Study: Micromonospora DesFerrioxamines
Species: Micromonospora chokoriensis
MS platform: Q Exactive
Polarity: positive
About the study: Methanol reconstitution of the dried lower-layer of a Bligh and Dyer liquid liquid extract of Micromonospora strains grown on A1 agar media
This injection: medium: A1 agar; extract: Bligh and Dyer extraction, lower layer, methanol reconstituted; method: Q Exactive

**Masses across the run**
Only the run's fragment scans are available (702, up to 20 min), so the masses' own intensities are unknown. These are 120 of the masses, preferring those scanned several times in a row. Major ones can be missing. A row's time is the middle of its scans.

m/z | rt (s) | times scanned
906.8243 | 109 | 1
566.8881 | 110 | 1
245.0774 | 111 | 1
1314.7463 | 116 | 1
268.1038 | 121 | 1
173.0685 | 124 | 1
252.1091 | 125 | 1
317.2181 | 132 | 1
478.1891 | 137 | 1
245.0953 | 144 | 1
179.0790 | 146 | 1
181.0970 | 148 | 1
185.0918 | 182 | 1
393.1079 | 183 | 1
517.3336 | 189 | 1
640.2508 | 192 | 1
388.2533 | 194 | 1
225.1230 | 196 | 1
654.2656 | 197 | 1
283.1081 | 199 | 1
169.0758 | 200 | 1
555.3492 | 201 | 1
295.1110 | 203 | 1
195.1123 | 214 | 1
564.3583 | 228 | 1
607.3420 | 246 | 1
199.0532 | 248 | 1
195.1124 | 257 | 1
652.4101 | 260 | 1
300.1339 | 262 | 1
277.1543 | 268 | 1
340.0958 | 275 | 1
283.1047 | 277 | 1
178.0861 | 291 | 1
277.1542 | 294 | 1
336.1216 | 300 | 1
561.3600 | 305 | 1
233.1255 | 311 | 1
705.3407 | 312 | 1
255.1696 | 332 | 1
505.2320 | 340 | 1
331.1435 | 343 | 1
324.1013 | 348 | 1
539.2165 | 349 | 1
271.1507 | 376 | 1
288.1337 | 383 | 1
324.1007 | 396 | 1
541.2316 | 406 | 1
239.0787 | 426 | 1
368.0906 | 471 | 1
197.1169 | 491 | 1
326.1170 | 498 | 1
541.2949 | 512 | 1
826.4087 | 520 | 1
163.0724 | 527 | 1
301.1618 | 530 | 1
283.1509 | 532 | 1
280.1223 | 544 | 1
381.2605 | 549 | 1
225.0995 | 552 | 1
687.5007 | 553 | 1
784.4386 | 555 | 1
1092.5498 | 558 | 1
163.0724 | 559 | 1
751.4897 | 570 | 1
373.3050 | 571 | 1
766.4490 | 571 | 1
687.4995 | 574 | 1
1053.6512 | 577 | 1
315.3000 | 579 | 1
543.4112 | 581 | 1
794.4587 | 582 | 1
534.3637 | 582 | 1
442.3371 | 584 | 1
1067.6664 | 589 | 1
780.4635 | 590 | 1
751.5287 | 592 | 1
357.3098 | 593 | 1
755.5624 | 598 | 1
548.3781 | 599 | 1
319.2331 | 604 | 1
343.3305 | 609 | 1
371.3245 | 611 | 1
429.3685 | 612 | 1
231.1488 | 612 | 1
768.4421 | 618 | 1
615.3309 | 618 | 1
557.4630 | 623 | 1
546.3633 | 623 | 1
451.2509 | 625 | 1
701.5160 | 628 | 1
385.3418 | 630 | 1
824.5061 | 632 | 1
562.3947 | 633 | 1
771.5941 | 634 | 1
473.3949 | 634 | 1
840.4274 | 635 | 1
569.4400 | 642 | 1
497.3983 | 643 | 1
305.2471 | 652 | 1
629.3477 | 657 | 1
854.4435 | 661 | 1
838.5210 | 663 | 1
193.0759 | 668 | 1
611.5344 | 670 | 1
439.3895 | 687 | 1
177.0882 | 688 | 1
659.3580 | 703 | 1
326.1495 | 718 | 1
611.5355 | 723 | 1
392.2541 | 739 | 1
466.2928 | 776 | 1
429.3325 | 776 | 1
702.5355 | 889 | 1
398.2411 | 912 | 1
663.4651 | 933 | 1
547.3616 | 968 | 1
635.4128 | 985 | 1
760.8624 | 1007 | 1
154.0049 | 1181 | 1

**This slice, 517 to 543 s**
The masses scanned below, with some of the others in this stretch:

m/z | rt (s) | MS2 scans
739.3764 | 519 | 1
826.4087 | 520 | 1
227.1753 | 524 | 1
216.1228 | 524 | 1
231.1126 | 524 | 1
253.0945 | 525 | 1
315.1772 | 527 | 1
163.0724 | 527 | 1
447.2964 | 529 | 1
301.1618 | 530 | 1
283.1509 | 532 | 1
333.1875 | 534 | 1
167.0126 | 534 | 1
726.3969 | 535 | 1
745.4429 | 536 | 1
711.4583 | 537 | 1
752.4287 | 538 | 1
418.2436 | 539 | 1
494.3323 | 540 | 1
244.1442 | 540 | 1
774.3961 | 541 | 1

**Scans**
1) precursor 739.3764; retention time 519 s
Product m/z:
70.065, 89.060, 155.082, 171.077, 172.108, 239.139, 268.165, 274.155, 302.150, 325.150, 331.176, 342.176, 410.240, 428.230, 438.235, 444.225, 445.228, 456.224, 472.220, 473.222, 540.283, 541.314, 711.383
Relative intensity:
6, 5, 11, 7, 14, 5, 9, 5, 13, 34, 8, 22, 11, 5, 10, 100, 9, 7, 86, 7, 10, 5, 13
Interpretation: Formula candidates: C36H51N8O9+ 0.11. Precursor loses CO to 711.383. Low-mass fragments fit 172.108 C7H14N3O2+, 171.077 C7H11N2O3+, 155.082 C7H11N2O2+, 89.060 C4H9O2+, 70.065 C4H8N+.

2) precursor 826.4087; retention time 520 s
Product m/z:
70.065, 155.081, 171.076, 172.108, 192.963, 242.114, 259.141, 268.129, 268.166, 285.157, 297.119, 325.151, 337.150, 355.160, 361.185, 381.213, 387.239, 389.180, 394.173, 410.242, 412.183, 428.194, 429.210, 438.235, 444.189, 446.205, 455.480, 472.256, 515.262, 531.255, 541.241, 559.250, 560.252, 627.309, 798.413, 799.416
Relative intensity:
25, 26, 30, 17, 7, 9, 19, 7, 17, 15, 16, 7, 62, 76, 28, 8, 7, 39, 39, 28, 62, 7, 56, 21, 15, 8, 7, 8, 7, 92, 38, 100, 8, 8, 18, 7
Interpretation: Precursor loses CO to 798.413. Low-mass fragments fit 172.108 C7H14N3O2+, 171.076 C7H11N2O3+, 155.081 C7H11N2O2+, 70.065 C4H8N+. Often a marker: 70.065 (proline immonium); isomers are possible.

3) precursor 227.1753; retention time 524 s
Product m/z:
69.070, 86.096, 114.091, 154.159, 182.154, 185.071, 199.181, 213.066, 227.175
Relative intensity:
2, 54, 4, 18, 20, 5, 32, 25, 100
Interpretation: Likely formula C12H22N2O2 ([M+H]+, ion C12H23N2O2+). Class: Carboxylic acids and derivatives.
Chance of each structure for C12H22N2O2 [M+H]+:
  Cyclo(L-leucyl-leucyl), CC(C)CC1NC(=O)C(CC(C)C)NC1=O, p=51%
  Cyclo-(Leu-Ile), CCC(C)C1N=C(O)C(CC(C)C)N=C1O, p=4%
  none of these, p=45%

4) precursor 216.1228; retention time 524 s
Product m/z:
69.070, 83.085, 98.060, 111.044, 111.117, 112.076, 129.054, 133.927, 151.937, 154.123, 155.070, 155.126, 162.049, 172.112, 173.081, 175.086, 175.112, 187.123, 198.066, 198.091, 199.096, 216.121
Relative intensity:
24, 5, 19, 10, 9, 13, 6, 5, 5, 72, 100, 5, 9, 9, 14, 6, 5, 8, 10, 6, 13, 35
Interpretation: Composition C10H18NO4+; not identified further.

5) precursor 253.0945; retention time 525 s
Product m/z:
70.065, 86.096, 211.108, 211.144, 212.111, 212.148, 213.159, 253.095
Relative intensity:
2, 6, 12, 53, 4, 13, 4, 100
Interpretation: Composition C13H14N2NaO2+; not identified further. This ion alone may not settle the call.

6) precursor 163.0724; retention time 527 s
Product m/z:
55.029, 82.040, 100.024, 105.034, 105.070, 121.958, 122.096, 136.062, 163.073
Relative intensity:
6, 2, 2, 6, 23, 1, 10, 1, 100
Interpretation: Low-mass fragments fit 82.040 C3H4N3+, 55.029 C2H3N2+.

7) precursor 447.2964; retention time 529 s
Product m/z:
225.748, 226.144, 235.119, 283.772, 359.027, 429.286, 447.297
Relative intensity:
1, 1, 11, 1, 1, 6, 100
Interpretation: Fragment formulas: 429.286 C24H37N4O3+, 235.119 C11H15N4O2+. Ion formula probably C24H39N4O4+.

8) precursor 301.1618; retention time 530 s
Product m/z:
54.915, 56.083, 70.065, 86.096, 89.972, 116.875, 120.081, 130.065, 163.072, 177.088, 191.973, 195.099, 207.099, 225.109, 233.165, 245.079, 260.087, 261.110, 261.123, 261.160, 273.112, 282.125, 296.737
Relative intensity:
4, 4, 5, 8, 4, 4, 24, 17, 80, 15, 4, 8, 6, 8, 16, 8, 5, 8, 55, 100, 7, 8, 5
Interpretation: Low-mass fragments fit 130.065 C9H8N+, 120.081 C8H10N+, 86.096 C5H12N+. Often a marker: 130.065 (indole methylene), 120.081 (phenylalanine immonium); isomers are possible.

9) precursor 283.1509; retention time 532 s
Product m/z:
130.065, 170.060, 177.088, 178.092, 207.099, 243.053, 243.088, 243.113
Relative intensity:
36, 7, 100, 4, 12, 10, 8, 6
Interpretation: Ion formula probably C13H24NaO5+. The call may need more than this one scan.

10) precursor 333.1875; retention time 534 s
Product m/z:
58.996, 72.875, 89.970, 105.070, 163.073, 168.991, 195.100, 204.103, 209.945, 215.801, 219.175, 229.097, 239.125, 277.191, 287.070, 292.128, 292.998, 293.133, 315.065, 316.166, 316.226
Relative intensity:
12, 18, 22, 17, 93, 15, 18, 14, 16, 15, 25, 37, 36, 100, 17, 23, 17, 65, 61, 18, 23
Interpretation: Ion formula probably C12H25N6O5+. The call may need more than this one scan.

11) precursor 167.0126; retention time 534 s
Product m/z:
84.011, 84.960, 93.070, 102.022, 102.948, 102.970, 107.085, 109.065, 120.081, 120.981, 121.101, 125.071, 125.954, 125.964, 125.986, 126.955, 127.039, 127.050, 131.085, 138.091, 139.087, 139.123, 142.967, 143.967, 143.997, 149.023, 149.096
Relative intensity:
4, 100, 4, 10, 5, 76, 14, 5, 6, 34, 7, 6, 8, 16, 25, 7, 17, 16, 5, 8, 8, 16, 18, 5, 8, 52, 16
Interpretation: No confident match or formula.

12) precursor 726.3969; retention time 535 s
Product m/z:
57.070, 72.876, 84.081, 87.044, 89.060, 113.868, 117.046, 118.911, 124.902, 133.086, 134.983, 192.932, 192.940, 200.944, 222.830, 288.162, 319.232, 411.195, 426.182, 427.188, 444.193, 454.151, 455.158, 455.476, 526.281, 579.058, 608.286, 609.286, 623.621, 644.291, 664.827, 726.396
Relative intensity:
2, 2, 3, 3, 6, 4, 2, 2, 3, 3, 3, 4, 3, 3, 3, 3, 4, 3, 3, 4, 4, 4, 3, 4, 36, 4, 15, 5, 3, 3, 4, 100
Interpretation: Low-mass fragments fit 133.086 C6H13O3+, 89.060 C4H9O2+, 87.044 C4H7O2+, 84.081 C5H10N+, 57.070 C4H9+. Often a marker: 89.060 (polyethylene glycol unit); isomers are possible.

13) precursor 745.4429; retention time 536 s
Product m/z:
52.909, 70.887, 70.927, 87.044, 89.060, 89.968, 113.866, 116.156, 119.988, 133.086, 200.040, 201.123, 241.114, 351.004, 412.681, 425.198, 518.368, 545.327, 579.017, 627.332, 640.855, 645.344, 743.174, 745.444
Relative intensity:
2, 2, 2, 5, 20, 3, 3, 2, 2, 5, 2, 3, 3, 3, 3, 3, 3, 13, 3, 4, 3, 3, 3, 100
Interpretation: Low-mass fragments fit 133.086 C6H13O3+, 89.060 C4H9O2+, 87.044 C4H7O2+. Often a marker: 133.086 (polyethylene glycol unit), 89.060 (polyethylene glycol unit); isomers are possible.

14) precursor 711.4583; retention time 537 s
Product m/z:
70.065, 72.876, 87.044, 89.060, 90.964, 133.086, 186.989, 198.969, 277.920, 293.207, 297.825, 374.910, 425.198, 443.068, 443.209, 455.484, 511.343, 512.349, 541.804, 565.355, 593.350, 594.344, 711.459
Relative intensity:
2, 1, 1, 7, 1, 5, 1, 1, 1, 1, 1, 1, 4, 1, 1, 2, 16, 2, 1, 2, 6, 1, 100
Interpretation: Low-mass fragments fit 133.086 C6H13O3+, 89.060 C4H9O2+, 87.044 C4H7O2+, 70.065 C4H8N+. Often a marker: 133.086 (polyethylene glycol unit), 89.060 (polyethylene glycol unit); isomers are possible.

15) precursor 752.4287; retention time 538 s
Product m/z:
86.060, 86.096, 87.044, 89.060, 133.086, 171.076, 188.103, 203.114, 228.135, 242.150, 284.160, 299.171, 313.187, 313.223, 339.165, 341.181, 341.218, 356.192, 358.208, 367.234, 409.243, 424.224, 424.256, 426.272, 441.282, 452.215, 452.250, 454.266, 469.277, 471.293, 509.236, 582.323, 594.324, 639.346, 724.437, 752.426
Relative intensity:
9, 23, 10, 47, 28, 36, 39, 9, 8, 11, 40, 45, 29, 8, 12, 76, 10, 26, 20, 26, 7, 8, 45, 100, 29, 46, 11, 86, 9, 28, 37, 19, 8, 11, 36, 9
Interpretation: Low-mass fragments fit 171.076 C7H11N2O3+, 133.086 C6H13O3+, 89.060 C4H9O2+, 87.044 C4H7O2+, 86.096 C5H12N+. Often a marker: 133.086 (polyethylene glycol unit), 89.060 (polyethylene glycol unit), 86.096 (leucine or isoleucine immonium); isomers are possible.

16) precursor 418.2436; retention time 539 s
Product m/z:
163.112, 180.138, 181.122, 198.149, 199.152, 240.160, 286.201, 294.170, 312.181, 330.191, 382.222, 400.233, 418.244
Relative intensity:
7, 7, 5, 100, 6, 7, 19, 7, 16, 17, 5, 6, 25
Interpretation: Fragment formulas: 330.191 C16H28NO6+, 286.201 C15H28NO4+, 198.149 C11H20NO2+. C20H36NO8+ fits the precursor's mass; [M+H]+ of C20H35NO8. Structure not assigned.

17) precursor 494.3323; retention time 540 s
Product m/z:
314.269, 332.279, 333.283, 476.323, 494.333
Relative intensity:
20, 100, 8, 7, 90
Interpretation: Likely formula C24H47NO9 ([M+H]+, ion C24H48NO9+). Class: Fatty Acyls.

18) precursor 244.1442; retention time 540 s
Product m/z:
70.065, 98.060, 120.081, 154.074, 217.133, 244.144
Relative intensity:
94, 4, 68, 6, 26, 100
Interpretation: Composition C14H18N3O+; not identified further. Class: Carboxylic acids and derivatives.
Chance of each structure:
  NC(=O)C(Cc1ccccc1)NC(=O)C1CCCN1 as [M+H-H2O]+, p=26%
  N-[(1S)-1-cyano-2-phenylethyl]pyrrolidine-2-carboxamide, N#CC(Cc1ccccc1)NC(=O)C1CCCN1 as [M+H]+, p=15%
  1-[(2S)-2-amino-3-phenylpropanoyl]pyrrolidine-2-carboxamide, NC(=O)C1CCCN1C(=O)C(N)Cc1ccccc1 as [M+H-H2O]+, p=13%
  N#CC1CCCN1C(=O)C(N)Cc1ccccc1 as [M+H]+, p=5%
  none of these, p=41%

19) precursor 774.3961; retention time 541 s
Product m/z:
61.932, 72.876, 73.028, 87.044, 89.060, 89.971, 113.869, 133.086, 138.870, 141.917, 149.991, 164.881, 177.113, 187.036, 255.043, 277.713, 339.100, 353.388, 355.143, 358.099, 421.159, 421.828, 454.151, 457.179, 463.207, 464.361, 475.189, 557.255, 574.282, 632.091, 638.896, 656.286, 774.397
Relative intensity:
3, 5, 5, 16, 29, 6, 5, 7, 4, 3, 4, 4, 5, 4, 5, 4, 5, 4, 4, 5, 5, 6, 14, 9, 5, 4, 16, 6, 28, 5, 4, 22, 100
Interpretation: Low-mass fragments fit 133.086 C6H13O3+, 89.060 C4H9O2+, 87.044 C4H7O2+, 73.028 C3H5O2+. Often a marker: 133.086 (polyethylene glycol unit), 89.060 (polyethylene glycol unit); isomers are possible.

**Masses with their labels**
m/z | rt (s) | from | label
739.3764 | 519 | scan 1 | unassigned
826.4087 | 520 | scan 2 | unassigned
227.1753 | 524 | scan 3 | probably C12H22N2O2 [M+H]+
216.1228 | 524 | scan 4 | C10H18NO4+
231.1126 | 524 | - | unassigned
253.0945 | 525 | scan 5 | probably C13H14N2NaO2+
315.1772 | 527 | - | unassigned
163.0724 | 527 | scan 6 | unassigned
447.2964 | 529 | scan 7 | tentatively C24H39N4O4+
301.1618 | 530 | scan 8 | unassigned
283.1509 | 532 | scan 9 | tentatively C13H24NaO5+
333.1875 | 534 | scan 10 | tentatively C12H25N6O5+
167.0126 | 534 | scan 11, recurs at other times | unassigned (perhaps background, or a peak's tail)
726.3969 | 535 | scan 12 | unassigned
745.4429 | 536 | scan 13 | unassigned
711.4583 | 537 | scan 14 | unassigned
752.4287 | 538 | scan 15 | unassigned
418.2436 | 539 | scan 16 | probably C20H35NO8 [M+H]+
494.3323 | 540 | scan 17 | probably C24H47NO9 [M+H]+
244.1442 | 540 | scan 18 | C14H18N3O+
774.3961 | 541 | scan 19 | unassigned